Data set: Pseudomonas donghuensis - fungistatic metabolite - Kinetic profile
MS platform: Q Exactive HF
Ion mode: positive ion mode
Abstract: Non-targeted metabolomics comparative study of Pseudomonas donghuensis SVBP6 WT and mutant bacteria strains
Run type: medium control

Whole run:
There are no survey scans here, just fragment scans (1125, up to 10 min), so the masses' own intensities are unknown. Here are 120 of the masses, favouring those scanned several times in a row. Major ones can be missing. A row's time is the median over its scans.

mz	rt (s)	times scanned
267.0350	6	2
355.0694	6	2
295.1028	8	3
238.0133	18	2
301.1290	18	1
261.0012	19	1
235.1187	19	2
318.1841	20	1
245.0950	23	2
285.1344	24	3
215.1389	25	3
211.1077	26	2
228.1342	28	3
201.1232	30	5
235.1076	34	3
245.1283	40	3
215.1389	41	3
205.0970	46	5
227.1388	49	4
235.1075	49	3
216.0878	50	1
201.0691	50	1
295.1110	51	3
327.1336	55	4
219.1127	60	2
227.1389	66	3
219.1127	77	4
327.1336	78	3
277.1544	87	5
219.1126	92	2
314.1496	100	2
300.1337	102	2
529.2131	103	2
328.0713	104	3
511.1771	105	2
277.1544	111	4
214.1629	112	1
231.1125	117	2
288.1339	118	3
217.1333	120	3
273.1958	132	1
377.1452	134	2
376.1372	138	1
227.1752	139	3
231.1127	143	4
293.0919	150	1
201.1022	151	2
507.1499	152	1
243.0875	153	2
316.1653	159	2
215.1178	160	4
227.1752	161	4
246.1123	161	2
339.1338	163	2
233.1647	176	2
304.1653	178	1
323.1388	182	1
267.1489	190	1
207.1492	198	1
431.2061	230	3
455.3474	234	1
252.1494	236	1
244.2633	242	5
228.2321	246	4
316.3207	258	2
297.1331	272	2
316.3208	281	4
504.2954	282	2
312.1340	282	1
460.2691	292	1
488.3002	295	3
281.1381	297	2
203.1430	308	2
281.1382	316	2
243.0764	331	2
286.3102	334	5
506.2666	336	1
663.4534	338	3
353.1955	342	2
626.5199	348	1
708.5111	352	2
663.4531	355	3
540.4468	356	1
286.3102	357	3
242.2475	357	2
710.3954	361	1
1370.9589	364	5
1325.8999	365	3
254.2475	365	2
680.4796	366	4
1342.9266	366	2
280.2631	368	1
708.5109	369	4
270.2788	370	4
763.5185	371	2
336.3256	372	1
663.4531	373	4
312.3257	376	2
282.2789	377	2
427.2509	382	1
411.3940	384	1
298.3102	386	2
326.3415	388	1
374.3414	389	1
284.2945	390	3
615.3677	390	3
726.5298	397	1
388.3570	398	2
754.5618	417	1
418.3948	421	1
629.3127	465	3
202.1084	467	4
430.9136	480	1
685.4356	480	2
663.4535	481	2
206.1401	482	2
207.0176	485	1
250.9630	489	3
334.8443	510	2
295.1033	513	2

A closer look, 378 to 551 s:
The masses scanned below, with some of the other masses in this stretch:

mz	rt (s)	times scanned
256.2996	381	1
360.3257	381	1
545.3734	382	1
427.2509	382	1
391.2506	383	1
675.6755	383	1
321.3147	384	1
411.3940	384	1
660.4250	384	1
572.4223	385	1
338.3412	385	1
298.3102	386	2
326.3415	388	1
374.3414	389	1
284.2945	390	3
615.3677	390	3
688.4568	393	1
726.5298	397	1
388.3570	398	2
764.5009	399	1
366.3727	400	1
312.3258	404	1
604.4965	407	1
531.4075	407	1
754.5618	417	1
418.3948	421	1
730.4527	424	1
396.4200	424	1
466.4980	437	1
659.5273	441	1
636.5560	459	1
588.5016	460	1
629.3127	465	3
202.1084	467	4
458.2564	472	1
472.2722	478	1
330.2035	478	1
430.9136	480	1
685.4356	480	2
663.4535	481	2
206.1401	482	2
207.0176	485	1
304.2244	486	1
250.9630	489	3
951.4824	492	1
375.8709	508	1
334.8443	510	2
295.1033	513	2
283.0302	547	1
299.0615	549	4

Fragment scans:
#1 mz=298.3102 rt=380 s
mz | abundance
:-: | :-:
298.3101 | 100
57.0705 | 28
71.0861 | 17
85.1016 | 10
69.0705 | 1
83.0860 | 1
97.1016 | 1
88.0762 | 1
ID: Composition C19H40NO+; not identified further.
Annotated peaks:
- 298.3101 precursor
- 85.1016 C6H13+
- 71.0861 C5H11+
- 69.0705 C5H9+
- 57.0705 C4H9+

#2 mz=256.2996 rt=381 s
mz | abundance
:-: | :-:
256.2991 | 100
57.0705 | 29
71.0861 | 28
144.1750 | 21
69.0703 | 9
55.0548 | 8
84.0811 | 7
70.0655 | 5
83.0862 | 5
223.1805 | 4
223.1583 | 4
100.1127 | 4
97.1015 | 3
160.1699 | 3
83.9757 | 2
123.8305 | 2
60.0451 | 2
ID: Composition C17H38N+; not identified further. Class: Organonitrogen compounds.
Annotated peaks:
- 256.2991 precursor
- 144.1750 C9H22N+
- 100.1127 C6H14N+
- 97.1015 C7H13+
- 83.0862 C6H11+
- 71.0861 C5H11+
- 69.0703 C5H9+
- 57.0705 C4H9+
- 55.0548 C4H7+

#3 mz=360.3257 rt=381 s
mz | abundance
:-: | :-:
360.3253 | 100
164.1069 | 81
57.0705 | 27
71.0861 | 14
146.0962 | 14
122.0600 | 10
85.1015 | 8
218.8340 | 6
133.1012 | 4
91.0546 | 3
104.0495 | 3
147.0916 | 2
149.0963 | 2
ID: Composition C24H42NO+; not identified further.
Annotated peaks:
- 360.3253 precursor
- 164.1069 C10H14NO+
- 146.0962 C10H12N+
- 133.1012 C10H13+
- 122.0600 C7H8NO+
- 85.1015 C6H13+
- 71.0861 C5H11+
- 57.0705 C4H9+

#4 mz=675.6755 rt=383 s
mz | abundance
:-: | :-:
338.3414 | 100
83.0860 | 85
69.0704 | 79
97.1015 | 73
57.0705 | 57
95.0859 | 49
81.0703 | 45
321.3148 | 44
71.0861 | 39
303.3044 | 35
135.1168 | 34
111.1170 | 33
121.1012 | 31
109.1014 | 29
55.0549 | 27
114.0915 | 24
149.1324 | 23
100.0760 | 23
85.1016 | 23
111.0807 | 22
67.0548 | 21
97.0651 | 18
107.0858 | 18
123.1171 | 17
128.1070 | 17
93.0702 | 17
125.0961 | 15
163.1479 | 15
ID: Composition C44H87N2O2+; not identified further. Class: Fatty Acyls.
Annotated peaks:
- 338.3414 C22H44NO+
- 321.3148 C22H41O+
- 303.3044 C22H39+
- 163.1479 C12H19+
- 149.1324 C11H17+
- 135.1168 C10H15+
- 128.1070 C7H14NO+
- 125.0961 C8H13O+
- 123.1171 C9H15+
- 121.1012 C9H13+
- 114.0915 C6H12NO+
- 111.1170 C8H15+
- 111.0807 C7H11O+
- 109.1014 C8H13+
- 107.0858 C8H11+
- 100.0760 C5H10NO+
- 97.1015 C7H13+
- 97.0651 C6H9O+
- 95.0859 C7H11+
- 93.0702 C7H9+
- 85.1016 C6H13+
- 83.0860 C6H11+
- 81.0703 C6H9+
- 71.0861 C5H11+
- 69.0704 C5H9+
- 67.0548 C5H7+
- 57.0705 C4H9+
- 55.0549 C4H7+

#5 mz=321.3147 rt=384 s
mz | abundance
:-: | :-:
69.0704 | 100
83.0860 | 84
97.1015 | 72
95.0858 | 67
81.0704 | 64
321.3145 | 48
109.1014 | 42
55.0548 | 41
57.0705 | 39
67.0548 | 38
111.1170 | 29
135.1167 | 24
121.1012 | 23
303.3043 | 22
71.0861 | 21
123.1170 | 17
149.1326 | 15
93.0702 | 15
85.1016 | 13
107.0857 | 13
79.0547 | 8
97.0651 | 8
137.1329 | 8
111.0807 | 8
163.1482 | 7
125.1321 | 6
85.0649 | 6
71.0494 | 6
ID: Composition C22H41O+; not identified further. Class: Fatty Acyls. Possibly formed in the source.
Annotated peaks:
- 321.3145 precursor
- 303.3043 C22H39+
- 163.1482 C12H19+
- 149.1326 C11H17+
- 137.1329 C10H17+
- 135.1167 C10H15+
- 125.1321 C9H17+
- 123.1170 C9H15+
- 121.1012 C9H13+
- 111.1170 C8H15+
- 111.0807 C7H11O+
- 109.1014 C8H13+
- 107.0857 C8H11+
- 97.1015 C7H13+
- 97.0651 C6H9O+
- 95.0858 C7H11+
- 93.0702 C7H9+
- 85.1016 C6H13+
- 85.0649 C5H9O+
- 83.0860 C6H11+
- 81.0704 C6H9+
- 79.0547 C6H7+
- 71.0861 C5H11+
- 71.0494 C4H7O+
- 69.0704 C5H9+
- 67.0548 C5H7+
- 57.0705 C4H9+
- 55.0548 C4H7+

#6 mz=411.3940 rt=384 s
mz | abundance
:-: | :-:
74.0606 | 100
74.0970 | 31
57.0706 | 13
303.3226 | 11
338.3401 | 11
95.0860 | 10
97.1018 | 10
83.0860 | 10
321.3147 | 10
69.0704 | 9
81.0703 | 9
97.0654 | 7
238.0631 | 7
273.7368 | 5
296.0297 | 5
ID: Ion formula probably C25H51N2O2+.
Annotated peaks:
- 321.3147 C22H41O+
- 97.1018 C7H13+
- 97.0654 C6H9O+
- 95.0860 C7H11+
- 83.0860 C6H11+
- 81.0703 C6H9+
- 74.0970 C4H12N+
- 74.0606 C3H8NO+
- 69.0704 C5H9+
- 57.0706 C4H9+

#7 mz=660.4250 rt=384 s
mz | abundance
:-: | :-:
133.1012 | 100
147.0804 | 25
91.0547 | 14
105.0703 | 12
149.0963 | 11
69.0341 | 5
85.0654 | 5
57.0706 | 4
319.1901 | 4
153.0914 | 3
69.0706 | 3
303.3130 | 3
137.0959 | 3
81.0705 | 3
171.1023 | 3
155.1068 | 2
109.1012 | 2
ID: Formula candidates: C41H58NO6+ 0.62. If C41H58NO6+: fragments: 149.0963 C10H13O+, 147.0804 C10H11O+, 133.1012 C10H13+, 105.0703 C8H9+, 91.0547 C7H7+, 85.0654 C5H9O+, 69.0341 C4H5O+, 57.0706 C4H9+.

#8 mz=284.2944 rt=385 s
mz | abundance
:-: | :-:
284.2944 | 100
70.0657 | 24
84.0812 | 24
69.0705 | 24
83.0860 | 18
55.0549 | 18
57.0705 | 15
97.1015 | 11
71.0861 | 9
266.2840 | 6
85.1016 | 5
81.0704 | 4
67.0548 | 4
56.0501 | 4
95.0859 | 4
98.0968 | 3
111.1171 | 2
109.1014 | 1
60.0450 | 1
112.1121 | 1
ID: Ion C18H38NO+, likely [M+H]+ of C18H37NO; structure open.
Possible structures for C18H37NO [M+H]+ (probability):
- N-octadecylidenehydroxylamine, CCCCCCCCCCCCCCCCCC=NO (0.18)
- something else (0.82)
Annotated peaks:
- 284.2944 precursor
- 266.2840 C18H36N+
- 111.1171 C8H15+
- 109.1014 C8H13+
- 98.0968 C6H12N+
- 97.1015 C7H13+
- 95.0859 C7H11+
- 85.1016 C6H13+
- 84.0812 C5H10N+
- 83.0860 C6H11+
- 81.0704 C6H9+
- 71.0861 C5H11+
- 70.0657 C4H8N+
- 69.0705 C5H9+
- 67.0548 C5H7+
- 57.0705 C4H9+
- 56.0501 C3H6N+
- 55.0549 C4H7+

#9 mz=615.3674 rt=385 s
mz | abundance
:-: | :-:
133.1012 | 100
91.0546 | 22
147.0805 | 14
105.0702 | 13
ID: Formula candidates: C39H51O6+ 0.81. Top candidate: [M+H]+ of C39H50O6. If C39H51O6+: fragments: 147.0805 C10H11O+, 133.1012 C10H13+, 105.0702 C8H9+, 91.0546 C7H7+.

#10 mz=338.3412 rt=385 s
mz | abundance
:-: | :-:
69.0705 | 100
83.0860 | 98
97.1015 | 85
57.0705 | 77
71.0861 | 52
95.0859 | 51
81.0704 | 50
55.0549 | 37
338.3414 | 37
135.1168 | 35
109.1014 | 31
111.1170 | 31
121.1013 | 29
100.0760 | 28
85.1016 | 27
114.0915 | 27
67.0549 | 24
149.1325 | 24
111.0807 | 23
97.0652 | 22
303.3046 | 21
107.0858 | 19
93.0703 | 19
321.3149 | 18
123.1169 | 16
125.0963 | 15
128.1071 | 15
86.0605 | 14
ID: Composition C22H44NO+; not identified further. Class: Fatty Acyls. Possibly formed in the source.
Annotated peaks:
- 338.3414 precursor
- 321.3149 C22H41O+
- 303.3046 C22H39+
- 149.1325 C11H17+
- 135.1168 C10H15+
- 128.1071 C7H14NO+
- 125.0963 C8H13O+
- 123.1169 C9H15+
- 121.1013 C9H13+
- 114.0915 C6H12NO+
- 111.1170 C8H15+
- 111.0807 C7H11O+
- 109.1014 C8H13+
- 107.0858 C8H11+
- 100.0760 C5H10NO+
- 97.1015 C7H13+
- 97.0652 C6H9O+
- 95.0859 C7H11+
- 93.0703 C7H9+
- 86.0605 C4H8NO+
- 85.1016 C6H13+
- 83.0860 C6H11+
- 81.0704 C6H9+
- 71.0861 C5H11+
- 69.0705 C5H9+
- 67.0549 C5H7+
- 57.0705 C4H9+
- 55.0549 C4H7+

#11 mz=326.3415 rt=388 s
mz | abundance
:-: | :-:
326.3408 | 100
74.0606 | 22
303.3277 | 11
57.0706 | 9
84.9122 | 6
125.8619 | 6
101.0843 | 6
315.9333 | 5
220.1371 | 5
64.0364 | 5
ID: Ion formula probably C21H44NO+. A better scan would help confirm this.

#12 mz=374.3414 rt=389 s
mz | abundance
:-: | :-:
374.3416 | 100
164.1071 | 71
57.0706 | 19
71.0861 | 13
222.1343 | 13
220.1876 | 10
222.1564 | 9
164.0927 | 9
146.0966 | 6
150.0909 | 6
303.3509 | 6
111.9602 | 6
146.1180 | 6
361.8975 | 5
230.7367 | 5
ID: Ion C25H44NO+, likely [M+H]+ of C25H43NO; structure open. A better scan would help confirm this.
Possible structures for C25H43NO [M+H]+ (probability):
- N-octadecylbenzamide, CCCCCCCCCCCCCCCCCCNC(=O)c1ccccc1 (0.11)
- something else (0.89)
Annotated peaks:
- 374.3416 precursor
- 164.1071 C10H14NO+
- 150.0909 C9H12NO+
- 146.0966 C10H12N+
- 71.0861 C5H11+
- 57.0706 C4H9+

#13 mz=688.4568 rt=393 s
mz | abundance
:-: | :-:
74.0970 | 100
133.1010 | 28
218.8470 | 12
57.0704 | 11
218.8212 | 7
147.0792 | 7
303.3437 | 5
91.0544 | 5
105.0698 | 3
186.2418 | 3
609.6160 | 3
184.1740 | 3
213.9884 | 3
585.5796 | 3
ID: Fragments with one fitting formula: 133.1010 C10H13+, 57.0704 C4H9+.

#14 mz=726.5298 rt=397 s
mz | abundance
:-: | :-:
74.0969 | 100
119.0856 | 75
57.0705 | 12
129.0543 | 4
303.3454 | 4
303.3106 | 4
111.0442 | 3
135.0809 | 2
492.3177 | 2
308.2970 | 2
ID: Formula candidates: C44H72NO7+ 0.76. Top candidate: [M+H]+ of C44H71NO7. If C44H72NO7+: peaks explained: 129.0543 C6H9O3+, 119.0856 C9H11+, 74.0969 C4H12N+, 57.0705 C4H9+.

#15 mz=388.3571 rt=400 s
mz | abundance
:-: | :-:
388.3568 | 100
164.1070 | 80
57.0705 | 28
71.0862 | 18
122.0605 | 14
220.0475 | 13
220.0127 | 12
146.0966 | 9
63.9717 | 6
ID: Ion C26H46NO+, likely [M+H]+ of C26H45NO; structure open.
Annotated peaks:
- 388.3568 precursor
- 164.1070 C10H14NO+
- 146.0966 C10H12N+
- 122.0605 C7H8NO+
- 71.0862 C5H11+
- 57.0705 C4H9+

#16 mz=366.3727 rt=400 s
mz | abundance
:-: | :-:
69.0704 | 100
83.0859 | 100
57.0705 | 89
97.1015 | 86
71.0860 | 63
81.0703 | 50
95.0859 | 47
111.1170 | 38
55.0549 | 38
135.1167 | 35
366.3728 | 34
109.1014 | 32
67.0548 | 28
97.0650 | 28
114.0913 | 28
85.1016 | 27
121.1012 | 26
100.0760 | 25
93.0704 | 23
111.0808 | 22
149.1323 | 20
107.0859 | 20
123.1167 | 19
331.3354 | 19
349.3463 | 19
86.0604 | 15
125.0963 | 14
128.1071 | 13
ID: Ion C24H48NO+, likely [M+H]+ of C24H47NO; structure open. Class: Fatty Acyls.
Annotated peaks:
- 366.3728 precursor
- 349.3463 C24H45O+
- 331.3354 C24H43+
- 149.1323 C11H17+
- 135.1167 C10H15+
- 128.1071 C7H14NO+
- 125.0963 C8H13O+
- 123.1167 C9H15+
- 121.1012 C9H13+
- 114.0913 C6H12NO+
- 111.1170 C8H15+
- 111.0808 C7H11O+
- 109.1014 C8H13+
- 107.0859 C8H11+
- 100.0760 C5H10NO+
- 97.1015 C7H13+
- 97.0650 C6H9O+
- 95.0859 C7H11+
- 93.0704 C7H9+
- 86.0604 C4H8NO+
- 85.1016 C6H13+
- 83.0859 C6H11+
- 81.0703 C6H9+
- 71.0860 C5H11+
- 69.0704 C5H9+
- 67.0548 C5H7+
- 57.0705 C4H9+
- 55.0549 C4H7+

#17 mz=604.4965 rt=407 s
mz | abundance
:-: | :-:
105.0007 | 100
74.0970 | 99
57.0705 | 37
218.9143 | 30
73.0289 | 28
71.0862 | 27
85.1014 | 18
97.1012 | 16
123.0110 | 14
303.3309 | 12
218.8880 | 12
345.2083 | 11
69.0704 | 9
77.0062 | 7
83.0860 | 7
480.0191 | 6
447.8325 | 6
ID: Ion formula probably C34H70NO5S+.
Annotated peaks:
- 123.0110 C3H7O3S+
- 105.0007 C3H5O2S+
- 97.1012 C7H13+
- 85.1014 C6H13+
- 83.0860 C6H11+
- 77.0062 C2H5OS+
- 73.0289 C3H5O2+
- 71.0862 C5H11+
- 69.0704 C5H9+
- 57.0705 C4H9+

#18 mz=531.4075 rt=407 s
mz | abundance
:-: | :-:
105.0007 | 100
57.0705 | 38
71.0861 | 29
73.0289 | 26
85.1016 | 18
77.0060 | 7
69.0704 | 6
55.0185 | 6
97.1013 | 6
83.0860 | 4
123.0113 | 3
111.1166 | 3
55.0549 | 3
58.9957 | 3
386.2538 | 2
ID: [M+H]+ of C30H58O5S; probably CCCCCCCCCCCCOC(=O)CCSCCC(=O)OCCCCCCC(O)CCCCC or a near isomer. Class: Carboxylic acids and derivatives.
Annotated peaks:
- 105.0007 C3H5O2S+
- 97.1013 C7H13+
- 85.1016 C6H13+
- 77.0060 C2H5OS+
- 73.0289 C3H5O2+
- 71.0861 C5H11+
- 69.0704 C5H9+
- 57.0705 C4H9+
- 55.0185 C3H3O+

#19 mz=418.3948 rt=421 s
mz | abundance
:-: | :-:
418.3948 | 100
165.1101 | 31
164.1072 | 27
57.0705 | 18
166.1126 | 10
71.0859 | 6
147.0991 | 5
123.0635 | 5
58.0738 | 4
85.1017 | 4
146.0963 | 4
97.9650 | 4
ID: Fragments with one fitting formula: 164.1072 C10H14NO+, 146.0963 C10H12N+, 85.1017 C6H13+, 71.0859 C5H11+.

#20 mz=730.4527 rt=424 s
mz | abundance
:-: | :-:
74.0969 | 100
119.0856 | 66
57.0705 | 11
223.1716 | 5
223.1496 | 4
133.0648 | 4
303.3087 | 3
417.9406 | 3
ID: Fragments with one fitting formula: 119.0856 C9H11+, 74.0969 C4H12N+. Formula candidates: C36H69NNaO10S+ 0.49; C41H64NO10+ 0.42.

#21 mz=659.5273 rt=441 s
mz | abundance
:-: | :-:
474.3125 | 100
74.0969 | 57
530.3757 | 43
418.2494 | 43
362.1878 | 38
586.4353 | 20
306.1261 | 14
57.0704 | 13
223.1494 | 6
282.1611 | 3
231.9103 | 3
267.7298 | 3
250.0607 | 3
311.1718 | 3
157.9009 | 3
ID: Fragments with one fitting formula: 74.0969 C4H12N+, 57.0704 C4H9+.

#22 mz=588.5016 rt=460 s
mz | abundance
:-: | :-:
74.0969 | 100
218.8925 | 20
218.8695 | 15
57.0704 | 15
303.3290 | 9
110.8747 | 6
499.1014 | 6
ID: Fragments with one fitting formula: 74.0969 C4H12N+, 57.0704 C4H9+. Formula candidates: C34H70NO4S+ 0.11.

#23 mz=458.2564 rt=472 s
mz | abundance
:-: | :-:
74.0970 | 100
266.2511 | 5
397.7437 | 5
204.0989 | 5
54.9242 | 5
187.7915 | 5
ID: Fragments with one fitting formula: 74.0970 C4H12N+. Formula candidates: C23H40NO6S+ 0.33.

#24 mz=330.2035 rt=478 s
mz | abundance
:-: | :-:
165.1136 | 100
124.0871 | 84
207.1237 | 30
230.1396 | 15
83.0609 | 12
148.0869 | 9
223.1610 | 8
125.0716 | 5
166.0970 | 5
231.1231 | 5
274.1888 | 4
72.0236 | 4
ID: Fragments with one fitting formula: 165.1136 C8H13N4+, 124.0871 C6H10N3+, 83.0609 C4H7N2+.

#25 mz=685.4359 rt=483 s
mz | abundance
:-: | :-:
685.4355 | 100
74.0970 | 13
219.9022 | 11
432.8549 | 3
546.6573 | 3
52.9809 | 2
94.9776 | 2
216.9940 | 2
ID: Composition C42H63NaO4P+; not identified further. This ion alone may not settle the call.

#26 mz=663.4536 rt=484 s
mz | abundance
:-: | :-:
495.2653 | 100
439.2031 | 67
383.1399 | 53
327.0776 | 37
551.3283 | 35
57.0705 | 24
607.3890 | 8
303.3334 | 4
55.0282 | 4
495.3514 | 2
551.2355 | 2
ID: [M+H]+ of C42H63O4P; probably Tris(2,4-di-tert-butylphenyl)phosphate, CC(C)(C)c1ccc(OP(=O)(Oc2ccc(C(C)(C)C)cc2C(C)(C)C)Oc2ccc(C(C)(C)C)cc2C(C)(C)C)c(C(C)(C)C)c1 or a near isomer. Class: Organic phosphoric acids and derivatives.
Possible structures for C42H63O4P [M+H]+ (probability):
- Tris(2,4-di-tert-butylphenyl)phosphate, CC(C)(C)c1ccc(OP(=O)(Oc2ccc(C(C)(C)C)cc2C(C)(C)C)Oc2ccc(C(C)(C)C)cc2C(C)(C)C)c(C(C)(C)C)c1 (0.31)
- tris(3,5-ditert-butylphenyl) phosphate, CC(C)(C)c1cc(OP(=O)(Oc2cc(C(C)(C)C)cc(C(C)(C)C)c2)Oc2cc(C(C)(C)C)cc(C(C)(C)C)c2)cc(C(C)(C)C)c1 (0.05)
- tris[2-(2,4,4-trimethylpentan-2-yl)phenyl] phosphate, CC(C)(C)CC(C)(C)c1ccccc1OP(=O)(Oc1ccccc1C(C)(C)CC(C)(C)C)Oc1ccccc1C(C)(C)CC(C)(C)C (0.05)
- something else (0.59)
Annotated peaks:
- 551.3283 C34H48O4P+
- 495.2653 C30H40O4P+
- 439.2031 C26H32O4P+
- 383.1399 C22H24O4P+
- 327.0776 C18H16O4P+
- 57.0705 C4H9+

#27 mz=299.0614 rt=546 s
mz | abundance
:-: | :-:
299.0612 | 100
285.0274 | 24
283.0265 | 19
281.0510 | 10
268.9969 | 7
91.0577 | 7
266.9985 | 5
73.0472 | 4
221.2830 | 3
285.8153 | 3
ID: Likely metal adduct ion.

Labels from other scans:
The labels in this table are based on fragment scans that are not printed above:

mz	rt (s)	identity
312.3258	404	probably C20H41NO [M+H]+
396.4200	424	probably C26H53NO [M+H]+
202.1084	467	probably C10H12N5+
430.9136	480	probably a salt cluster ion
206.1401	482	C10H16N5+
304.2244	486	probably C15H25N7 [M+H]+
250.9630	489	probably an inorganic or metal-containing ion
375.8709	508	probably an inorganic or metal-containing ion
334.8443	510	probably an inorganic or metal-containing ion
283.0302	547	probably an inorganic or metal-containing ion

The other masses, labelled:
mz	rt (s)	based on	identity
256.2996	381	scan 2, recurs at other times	C17H38N+ (perhaps background, or a peak's tail)
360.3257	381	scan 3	C24H42NO+
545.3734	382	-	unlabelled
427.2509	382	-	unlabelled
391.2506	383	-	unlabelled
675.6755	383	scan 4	C44H87N2O2+
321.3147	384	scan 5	C22H41O+
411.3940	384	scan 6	tentatively C25H51N2O2+
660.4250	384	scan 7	unlabelled
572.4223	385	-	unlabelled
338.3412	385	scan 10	C22H44NO+
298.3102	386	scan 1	C19H40NO+
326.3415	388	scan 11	tentatively C21H44NO+
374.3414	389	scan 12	probably C25H43NO [M+H]+
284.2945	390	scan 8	probably C18H37NO [M+H]+
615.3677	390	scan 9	unlabelled
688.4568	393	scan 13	unlabelled
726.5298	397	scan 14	unlabelled
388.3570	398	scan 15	probably C26H45NO [M+H]+
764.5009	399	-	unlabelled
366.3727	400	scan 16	probably C24H47NO [M+H]+
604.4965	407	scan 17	tentatively C34H70NO5S+
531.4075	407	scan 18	likely CCCCCCCCCCCCOC(=O)CCSCCC(=O)OCCCCCCC(O)CCCCC or an isomer, C30H58O5S [M+H]+, usually a lab contaminant
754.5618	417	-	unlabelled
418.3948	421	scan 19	unlabelled
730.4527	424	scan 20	unlabelled
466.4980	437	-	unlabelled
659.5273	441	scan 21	unlabelled
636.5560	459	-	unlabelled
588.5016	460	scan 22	unlabelled
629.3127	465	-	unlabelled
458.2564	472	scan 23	unlabelled
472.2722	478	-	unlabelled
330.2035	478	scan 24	unlabelled
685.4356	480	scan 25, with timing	probably [M+Na]+ of the molecule that gives 663.4535 (likely Tris(2,4-di-tert-butylphenyl)phosphate or an isomer), usually a lab contaminant
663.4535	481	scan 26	likely Tris(2,4-di-tert-butylphenyl)phosphate or an isomer, C42H63O4P [M+H]+, usually a lab contaminant
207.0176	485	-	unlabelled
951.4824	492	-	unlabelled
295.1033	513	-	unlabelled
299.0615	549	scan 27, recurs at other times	probably a metal adduct ion (perhaps background, or a peak's tail)

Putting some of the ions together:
- At 481 s, 2 masses probably come from one molecule, likely Tris(2,4-di-tert-butylphenyl)phosphate or an isomer (C42H63O4P), usually a lab contaminant: 663.4535 [M+H]+ and 685.4356 [M+Na]+.